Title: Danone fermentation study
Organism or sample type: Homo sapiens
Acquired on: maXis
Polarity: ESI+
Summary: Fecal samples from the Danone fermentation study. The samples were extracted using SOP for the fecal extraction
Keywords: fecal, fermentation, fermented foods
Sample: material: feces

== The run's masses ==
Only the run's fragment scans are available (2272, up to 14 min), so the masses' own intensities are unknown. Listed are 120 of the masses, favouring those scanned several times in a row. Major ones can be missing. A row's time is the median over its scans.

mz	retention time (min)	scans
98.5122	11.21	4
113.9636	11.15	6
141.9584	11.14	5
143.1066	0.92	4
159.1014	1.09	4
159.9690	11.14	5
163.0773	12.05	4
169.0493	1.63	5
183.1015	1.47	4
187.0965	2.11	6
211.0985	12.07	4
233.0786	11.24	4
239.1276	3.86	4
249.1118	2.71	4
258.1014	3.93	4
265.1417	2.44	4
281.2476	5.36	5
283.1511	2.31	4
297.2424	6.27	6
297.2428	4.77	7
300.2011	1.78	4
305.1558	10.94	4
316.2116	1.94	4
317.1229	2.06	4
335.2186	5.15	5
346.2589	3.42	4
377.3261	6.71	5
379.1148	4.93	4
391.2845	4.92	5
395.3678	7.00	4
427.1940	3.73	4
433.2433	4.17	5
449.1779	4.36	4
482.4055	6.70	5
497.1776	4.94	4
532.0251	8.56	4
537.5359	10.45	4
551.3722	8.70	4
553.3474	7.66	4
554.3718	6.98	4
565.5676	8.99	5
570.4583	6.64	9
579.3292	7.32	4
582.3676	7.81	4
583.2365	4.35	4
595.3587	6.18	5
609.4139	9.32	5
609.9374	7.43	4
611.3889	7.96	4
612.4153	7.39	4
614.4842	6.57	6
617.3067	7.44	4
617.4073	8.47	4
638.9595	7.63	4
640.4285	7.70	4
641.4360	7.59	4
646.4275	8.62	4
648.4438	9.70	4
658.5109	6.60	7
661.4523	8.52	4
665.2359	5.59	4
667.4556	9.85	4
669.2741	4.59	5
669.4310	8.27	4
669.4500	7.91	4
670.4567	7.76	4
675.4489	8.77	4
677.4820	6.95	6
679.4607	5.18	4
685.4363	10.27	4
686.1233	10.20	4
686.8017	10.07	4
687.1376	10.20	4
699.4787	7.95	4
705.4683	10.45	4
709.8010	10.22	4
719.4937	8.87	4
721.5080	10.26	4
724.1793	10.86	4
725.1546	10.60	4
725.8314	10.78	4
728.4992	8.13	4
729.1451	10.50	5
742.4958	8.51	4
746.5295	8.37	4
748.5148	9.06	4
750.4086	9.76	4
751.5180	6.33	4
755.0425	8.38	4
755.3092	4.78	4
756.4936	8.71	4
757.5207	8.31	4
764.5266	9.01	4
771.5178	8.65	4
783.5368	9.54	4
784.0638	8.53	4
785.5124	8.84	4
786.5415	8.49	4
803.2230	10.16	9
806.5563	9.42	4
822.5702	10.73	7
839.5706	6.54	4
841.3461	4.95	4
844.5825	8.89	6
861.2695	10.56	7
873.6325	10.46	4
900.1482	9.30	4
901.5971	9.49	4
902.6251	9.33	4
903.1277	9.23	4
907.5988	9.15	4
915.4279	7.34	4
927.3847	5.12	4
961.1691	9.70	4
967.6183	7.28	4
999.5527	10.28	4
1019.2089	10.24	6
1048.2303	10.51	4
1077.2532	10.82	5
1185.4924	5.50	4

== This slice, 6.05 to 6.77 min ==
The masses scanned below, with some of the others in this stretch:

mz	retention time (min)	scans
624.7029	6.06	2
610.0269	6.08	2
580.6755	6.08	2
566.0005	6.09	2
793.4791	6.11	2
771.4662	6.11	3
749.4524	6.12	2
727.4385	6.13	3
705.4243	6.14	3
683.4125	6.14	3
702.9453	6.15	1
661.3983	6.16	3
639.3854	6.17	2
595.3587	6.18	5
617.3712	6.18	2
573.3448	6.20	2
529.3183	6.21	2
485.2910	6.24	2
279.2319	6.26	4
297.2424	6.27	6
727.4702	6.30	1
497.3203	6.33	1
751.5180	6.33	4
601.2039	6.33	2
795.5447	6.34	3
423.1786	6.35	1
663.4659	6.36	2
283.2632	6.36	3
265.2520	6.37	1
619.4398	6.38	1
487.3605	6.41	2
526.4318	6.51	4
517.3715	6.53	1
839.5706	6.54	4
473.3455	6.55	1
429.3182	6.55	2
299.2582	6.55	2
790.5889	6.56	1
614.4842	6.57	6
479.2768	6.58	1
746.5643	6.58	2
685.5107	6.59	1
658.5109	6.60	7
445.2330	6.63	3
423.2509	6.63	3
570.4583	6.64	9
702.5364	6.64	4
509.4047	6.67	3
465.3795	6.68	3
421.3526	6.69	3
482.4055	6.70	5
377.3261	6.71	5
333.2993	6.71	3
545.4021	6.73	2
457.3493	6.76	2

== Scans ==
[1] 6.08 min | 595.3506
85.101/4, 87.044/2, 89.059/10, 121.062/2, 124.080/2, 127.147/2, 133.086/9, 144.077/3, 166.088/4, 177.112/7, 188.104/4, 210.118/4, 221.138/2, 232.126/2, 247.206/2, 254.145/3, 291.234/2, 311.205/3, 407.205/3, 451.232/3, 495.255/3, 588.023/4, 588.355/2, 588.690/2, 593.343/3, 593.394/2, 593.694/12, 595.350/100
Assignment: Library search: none. Formula: undetermined. Small ions: 133.086 C6H13O3+, 89.059 C4H9O2+, 87.044 C4H7O2+, 85.101 C6H13+. Commonly read as 133.086 (polyethylene glycol unit), 89.059 (polyethylene glycol unit), though other structures fit.

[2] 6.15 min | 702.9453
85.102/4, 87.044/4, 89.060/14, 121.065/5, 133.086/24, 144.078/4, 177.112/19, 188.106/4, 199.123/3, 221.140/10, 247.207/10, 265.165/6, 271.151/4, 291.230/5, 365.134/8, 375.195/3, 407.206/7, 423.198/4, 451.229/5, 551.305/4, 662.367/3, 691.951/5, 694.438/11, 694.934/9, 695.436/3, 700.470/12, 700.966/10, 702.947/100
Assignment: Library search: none. Formula: undetermined. Small ions: 133.086 C6H13O3+, 121.065 C8H9O+, 89.060 C4H9O2+, 87.044 C4H7O2+, 85.102 C6H13+. Commonly read as 133.086 (polyethylene glycol unit), 89.060 (polyethylene glycol unit), though other structures fit.

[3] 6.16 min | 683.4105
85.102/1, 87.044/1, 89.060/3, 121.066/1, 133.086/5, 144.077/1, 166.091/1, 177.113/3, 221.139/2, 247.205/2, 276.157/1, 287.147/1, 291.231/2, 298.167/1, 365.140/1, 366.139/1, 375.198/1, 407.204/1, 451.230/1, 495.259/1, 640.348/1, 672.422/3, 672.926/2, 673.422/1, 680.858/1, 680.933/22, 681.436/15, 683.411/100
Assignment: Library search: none. Formula: undetermined. Small ions: 133.086 C6H13O3+, 89.060 C4H9O2+, 87.044 C4H7O2+. Commonly read as 133.086 (polyethylene glycol unit), 89.060 (polyethylene glycol unit), though other structures fit.

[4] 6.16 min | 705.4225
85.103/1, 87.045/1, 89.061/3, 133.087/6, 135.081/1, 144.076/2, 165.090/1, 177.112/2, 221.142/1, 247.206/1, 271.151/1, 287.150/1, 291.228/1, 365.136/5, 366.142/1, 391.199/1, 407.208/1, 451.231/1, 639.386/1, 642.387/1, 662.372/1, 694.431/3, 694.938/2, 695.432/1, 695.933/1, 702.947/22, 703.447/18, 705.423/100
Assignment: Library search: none. Formula: undetermined. Small ions: 144.076 C5H10N3O2+, 133.087 C6H13O3+. Commonly read as 133.087 (polyethylene glycol unit), though other structures fit.

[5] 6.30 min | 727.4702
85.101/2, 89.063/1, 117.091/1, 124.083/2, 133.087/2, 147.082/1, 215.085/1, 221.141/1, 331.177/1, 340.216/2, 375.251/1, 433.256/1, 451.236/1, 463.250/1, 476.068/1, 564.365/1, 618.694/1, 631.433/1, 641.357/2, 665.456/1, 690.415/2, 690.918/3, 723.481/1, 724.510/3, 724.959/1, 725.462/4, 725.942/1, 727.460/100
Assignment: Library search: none. Formula: undetermined. Small ions: 117.091 C6H13O2+, 85.101 C6H13+.

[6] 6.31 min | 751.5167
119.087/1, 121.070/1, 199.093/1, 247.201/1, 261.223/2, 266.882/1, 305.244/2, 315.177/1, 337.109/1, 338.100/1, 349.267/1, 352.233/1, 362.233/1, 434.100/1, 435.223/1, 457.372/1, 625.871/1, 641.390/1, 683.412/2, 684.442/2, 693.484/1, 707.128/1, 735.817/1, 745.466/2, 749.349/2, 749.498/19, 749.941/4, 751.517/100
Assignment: Best ion formula, uncertain: C37H76NaO13+. This ion alone may not settle the call.

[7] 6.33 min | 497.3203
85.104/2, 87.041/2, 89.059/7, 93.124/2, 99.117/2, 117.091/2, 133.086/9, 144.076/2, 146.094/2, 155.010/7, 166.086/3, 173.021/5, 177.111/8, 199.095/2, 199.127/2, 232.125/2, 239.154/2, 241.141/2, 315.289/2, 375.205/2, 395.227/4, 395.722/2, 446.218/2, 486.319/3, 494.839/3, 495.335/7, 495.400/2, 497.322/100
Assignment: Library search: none. Formula: undetermined. Small ions: 144.076 C5H10N3O2+, 133.086 C6H13O3+, 99.117 C7H15+, 89.059 C4H9O2+. Commonly read as 133.086 (polyethylene glycol unit), 89.059 (polyethylene glycol unit), though other structures fit.

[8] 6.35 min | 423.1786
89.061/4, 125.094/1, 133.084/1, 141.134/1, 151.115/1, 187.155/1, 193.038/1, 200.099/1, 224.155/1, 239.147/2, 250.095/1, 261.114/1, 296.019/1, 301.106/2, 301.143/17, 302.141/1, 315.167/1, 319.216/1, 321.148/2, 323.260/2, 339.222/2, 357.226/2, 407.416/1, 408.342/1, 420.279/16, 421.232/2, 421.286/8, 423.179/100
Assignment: Best ion formula, uncertain: C23H28NaO6+. A better scan would help confirm this.

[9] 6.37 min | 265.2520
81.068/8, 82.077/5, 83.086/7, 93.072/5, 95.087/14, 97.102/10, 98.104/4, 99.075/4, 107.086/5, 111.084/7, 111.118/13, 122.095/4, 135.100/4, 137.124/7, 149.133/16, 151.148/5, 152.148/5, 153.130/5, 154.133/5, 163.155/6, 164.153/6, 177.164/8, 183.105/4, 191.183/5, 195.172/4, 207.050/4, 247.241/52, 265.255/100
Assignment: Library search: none. Ranked ion formulas (unconfirmed): C18H33O+, score 0.92. If C18H33O+: fragments: 247.241 C18H31+, 177.164 C13H21+, 151.148 C11H19+, 149.133 C11H17+, 107.086 C8H11+, 97.102 C7H13+, 83.086 C6H11+. Precursor loses H2O to 247.241.

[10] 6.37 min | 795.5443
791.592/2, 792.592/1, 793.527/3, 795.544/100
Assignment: Best ion formula, uncertain: C39H80NaO14+. This ion alone may not settle the call.

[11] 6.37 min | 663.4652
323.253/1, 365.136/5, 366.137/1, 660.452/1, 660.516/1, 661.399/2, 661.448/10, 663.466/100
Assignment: Best ion formula, uncertain: C33H68NaO11+. This ion alone may not settle the call.

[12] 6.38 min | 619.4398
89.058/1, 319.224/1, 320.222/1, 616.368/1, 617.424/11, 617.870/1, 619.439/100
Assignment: Best ion formula, uncertain: C31H64NaO10+. This ion alone may not settle the call.

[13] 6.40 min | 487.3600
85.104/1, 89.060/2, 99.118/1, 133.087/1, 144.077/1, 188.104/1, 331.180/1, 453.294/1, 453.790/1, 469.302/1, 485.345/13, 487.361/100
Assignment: Best ion formula, uncertain: C25H52NaO7+. This ion alone may not settle the call.

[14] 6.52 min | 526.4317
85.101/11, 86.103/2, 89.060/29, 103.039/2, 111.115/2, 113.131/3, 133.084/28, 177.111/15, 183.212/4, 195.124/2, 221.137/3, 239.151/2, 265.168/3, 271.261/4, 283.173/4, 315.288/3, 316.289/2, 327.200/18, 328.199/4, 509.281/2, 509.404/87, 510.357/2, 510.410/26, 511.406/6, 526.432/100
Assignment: Best ion formula, uncertain: C27H60NO8+. This ion alone may not settle the call.
Fragment ions:
- 85.101 C6H13+
- 283.173 C12H27O7+
- 327.200 C14H31O8+ loss of C13H29N
- 509.404 C27H57O8+ loss of NH3
- 526.432 C27H60NO8+ (precursor)

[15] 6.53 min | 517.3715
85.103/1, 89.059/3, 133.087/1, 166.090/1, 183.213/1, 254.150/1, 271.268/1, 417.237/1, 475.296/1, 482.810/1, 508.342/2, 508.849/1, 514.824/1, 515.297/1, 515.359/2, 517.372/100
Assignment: Best ion formula, uncertain: C26H54NaO8+. A better scan would help confirm this.

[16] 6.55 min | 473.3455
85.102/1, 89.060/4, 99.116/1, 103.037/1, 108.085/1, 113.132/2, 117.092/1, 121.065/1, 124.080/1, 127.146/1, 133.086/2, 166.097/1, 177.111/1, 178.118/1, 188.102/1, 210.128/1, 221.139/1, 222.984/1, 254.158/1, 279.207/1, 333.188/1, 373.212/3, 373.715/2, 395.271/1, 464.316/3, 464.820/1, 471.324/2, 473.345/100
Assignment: Best ion formula, uncertain: C24H50NaO7+.

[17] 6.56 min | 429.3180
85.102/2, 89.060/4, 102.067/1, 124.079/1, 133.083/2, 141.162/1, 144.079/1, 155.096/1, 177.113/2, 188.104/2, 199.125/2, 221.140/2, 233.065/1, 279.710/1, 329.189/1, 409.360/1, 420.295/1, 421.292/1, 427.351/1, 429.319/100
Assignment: Best ion formula, uncertain: C22H46NaO6+. A better scan would help confirm this.

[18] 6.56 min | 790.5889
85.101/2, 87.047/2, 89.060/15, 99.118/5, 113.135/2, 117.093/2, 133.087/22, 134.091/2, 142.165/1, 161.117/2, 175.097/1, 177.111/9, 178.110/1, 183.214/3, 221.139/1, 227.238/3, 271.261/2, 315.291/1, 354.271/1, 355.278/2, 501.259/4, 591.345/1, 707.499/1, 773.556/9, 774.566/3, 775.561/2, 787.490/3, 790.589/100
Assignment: Ion C39H84NO14+, likely [M+NH4]+ of C39H80O14; structure open. A better scan would help confirm this.
Chance of each structure for C39H80O14 [M+NH4]+:
- 11% CCCCCCCCCCCCCOCCOCCOCCOCCOCCOCCOCCOCCOCCOCCOCCOCCOCCO
- 89% not listed
Fragment ions:
- 85.101 C6H13+
- 89.060 C4H9O2+
- 133.087 C6H13O3+
- 161.117 C8H17O3+
- 175.097 C8H15O4+
- 177.111 C8H17O4+
- 221.139 C10H21O5+
- 315.291 C19H39O3+
- 790.589 C39H84NO14+ (precursor)

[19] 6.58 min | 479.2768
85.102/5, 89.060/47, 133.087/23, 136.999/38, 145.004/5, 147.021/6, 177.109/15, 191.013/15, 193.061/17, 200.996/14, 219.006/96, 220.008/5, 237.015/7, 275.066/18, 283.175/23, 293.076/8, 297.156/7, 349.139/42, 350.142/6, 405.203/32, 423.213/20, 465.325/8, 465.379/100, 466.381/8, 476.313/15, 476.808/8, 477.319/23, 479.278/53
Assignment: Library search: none. Formula: undetermined. Precursor loses C4H8 to 423.213. Small ions: 89.060 C4H9O2+. Commonly read as 89.060 (polyethylene glycol unit), though other structures fit.

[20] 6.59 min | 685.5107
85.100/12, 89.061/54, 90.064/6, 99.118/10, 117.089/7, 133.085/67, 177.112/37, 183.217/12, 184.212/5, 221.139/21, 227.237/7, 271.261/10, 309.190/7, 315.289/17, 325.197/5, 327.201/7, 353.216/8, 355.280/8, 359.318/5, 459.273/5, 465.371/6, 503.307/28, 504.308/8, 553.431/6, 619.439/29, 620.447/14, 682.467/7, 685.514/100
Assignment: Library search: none. Formula: undetermined. Small ions: 85.100 C6H13+.

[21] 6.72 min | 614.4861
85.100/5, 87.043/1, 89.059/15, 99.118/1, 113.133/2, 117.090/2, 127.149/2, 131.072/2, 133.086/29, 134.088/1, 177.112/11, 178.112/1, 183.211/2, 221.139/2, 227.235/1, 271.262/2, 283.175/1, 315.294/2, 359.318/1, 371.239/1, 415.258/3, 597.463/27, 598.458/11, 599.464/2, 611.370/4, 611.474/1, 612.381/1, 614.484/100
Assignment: Tentatively CCCCCCCCCCCCCOCCOCCOCCOCCOCCOCCOCCOCCOCCO or a related isomer (C31H64O10, [M+NH4]+). Class: Organooxygen compounds.
Chance of each structure for C31H64O10 [M+NH4]+:
- 37% CCCCCCCCCCCCCOCCOCCOCCOCCOCCOCCOCCOCCOCCO
- 6% CC(C)CCCCCCCCCCOCCOCCOCCOCCOCCOCCOCCOCCOCCO
- 4% CCCCCCCCCCC(C)COCCOCCOCCOCCOCCOCCOCCOCCOCCO
- 53% not listed
Fragment ions:
- 85.100 C6H13+
- 89.059 C4H9O2+
- 113.133 C8H17+
- 117.090 C6H13O2+
- 133.086 C6H13O3+
- 177.112 C8H17O4+
- 183.211 C13H27+
- 271.262 C17H35O2+
- 614.484 C31H68NO10+ (precursor)

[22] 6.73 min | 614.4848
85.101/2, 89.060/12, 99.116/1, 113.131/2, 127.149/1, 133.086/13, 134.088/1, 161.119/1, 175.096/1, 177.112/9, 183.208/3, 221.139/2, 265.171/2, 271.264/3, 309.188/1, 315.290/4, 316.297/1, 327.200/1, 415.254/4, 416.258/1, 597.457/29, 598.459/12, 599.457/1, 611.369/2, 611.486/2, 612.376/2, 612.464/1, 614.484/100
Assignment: Tentatively CCCCCCCCCCCCCOCCOCCOCCOCCOCCOCCOCCOCCOCCO or a related isomer (C31H64O10, [M+NH4]+).
Chance of each structure for C31H64O10 [M+NH4]+:
- 37% CCCCCCCCCCCCCOCCOCCOCCOCCOCCOCCOCCOCCOCCO
- 6% CC(C)CCCCCCCCCCOCCOCCOCCOCCOCCOCCOCCOCCOCCO
- 4% CCCCCCCCCCC(C)COCCOCCOCCOCCOCCOCCOCCOCCOCCO
- 53% not listed
Fragment ions:
- 85.101 C6H13+
- 89.060 C4H9O2+
- 113.131 C8H17+
- 133.086 C6H13O3+
- 177.112 C8H17O4+
- 221.139 C10H21O5+
- 271.264 C17H35O2+
- 315.290 C19H39O3+
- 415.254 C18H39O10+ loss of C13H29N
- 597.457 C31H65O10+ loss of NH3
- 614.484 C31H68NO10+ (precursor)

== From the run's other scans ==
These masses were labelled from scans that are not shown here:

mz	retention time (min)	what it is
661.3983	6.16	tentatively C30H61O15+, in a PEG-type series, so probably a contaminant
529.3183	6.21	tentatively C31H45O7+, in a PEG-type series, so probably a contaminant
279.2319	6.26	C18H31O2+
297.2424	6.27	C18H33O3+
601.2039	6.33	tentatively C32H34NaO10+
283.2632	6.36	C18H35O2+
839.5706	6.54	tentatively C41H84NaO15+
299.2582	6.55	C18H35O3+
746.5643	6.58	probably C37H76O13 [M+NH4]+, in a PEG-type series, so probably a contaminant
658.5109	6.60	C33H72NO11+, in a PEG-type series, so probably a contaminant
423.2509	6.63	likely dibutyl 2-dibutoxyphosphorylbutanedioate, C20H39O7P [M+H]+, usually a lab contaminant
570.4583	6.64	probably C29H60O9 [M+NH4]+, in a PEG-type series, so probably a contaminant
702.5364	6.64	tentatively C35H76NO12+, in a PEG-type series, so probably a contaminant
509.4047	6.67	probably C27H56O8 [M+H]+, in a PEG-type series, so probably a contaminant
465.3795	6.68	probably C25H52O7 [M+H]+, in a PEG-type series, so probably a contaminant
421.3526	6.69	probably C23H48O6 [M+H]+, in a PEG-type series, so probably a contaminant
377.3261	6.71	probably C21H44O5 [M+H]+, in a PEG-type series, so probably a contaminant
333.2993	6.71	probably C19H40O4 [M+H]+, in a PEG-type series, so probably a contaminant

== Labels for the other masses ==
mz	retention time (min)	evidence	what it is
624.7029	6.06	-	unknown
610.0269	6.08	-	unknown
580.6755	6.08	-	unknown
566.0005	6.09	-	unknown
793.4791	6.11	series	probably a PEG-type polymer or detergent, one of a series with steps of C2H4O
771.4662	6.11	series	probably a PEG-type polymer or detergent, one of a series with steps of C2H4O
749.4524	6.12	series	probably a PEG-type polymer or detergent, one of a series with steps of C2H4O
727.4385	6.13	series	probably a PEG-type polymer or detergent, one of a series with steps of C2H4O
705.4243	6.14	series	probably a PEG-type polymer or detergent, one of a series with steps of C2H4O
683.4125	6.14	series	probably a PEG-type polymer or detergent, one of a series with steps of C2H4O
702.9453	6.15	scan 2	unknown
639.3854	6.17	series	probably a PEG-type polymer or detergent, one of a series with steps of C2H4O
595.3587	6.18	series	probably a PEG-type polymer or detergent, one of a series with steps of C2H4O
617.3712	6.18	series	probably a PEG-type polymer or detergent, one of a series with steps of C2H4O
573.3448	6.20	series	probably a PEG-type polymer or detergent, one of a series with steps of C2H4O
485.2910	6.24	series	probably a PEG-type polymer or detergent, one of a series with steps of C2H4O
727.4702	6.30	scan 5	unknown
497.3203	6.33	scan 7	unknown
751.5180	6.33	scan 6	tentatively C37H76NaO13+
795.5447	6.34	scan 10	tentatively C39H80NaO14+
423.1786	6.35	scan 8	tentatively C23H28NaO6+
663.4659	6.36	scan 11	tentatively C33H68NaO11+
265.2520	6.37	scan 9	unknown
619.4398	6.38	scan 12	tentatively C31H64NaO10+
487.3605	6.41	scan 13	tentatively C25H52NaO7+
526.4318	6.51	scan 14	tentatively C27H60NO8+, in a PEG-type series, so probably a contaminant
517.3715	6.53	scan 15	tentatively C26H54NaO8+
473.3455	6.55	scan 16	tentatively C24H50NaO7+
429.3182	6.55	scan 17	tentatively C22H46NaO6+
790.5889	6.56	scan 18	probably C39H80O14 [M+NH4]+, in a PEG-type series, so probably a contaminant
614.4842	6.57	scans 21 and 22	tentatively CCCCCCCCCCCCCOCCOCCOCCOCCOCCOCCOCCOCCOCCO or an isomer, C31H64O10 [M+NH4]+, usually a lab contaminant
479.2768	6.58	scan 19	unknown
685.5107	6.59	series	probably a PEG-type polymer or detergent, one of a series with steps of C2H4O
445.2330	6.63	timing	probably [M+Na]+ of the molecule that gives 423.2509 (likely dibutyl 2-dibutoxyphosphorylbutanedioate), usually a lab contaminant
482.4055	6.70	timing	probably [M+NH4]+ of the molecule that gives 465.3795 (C25H52O7), in a PEG-type series, so probably a contaminant
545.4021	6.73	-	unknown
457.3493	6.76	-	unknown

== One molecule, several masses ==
- At 6.63 min, 2 masses probably come from one molecule, likely dibutyl 2-dibutoxyphosphorylbutanedioate (C20H39O7P), usually a lab contaminant: 423.2509 [M+H]+ and 445.2330 [M+Na]+.
- At 6.68 min, 2 masses probably come from one molecule, C25H52O7, in a PEG-type series, so probably a contaminant: 465.3795 [M+H]+ and 482.4055 [M+NH4]+.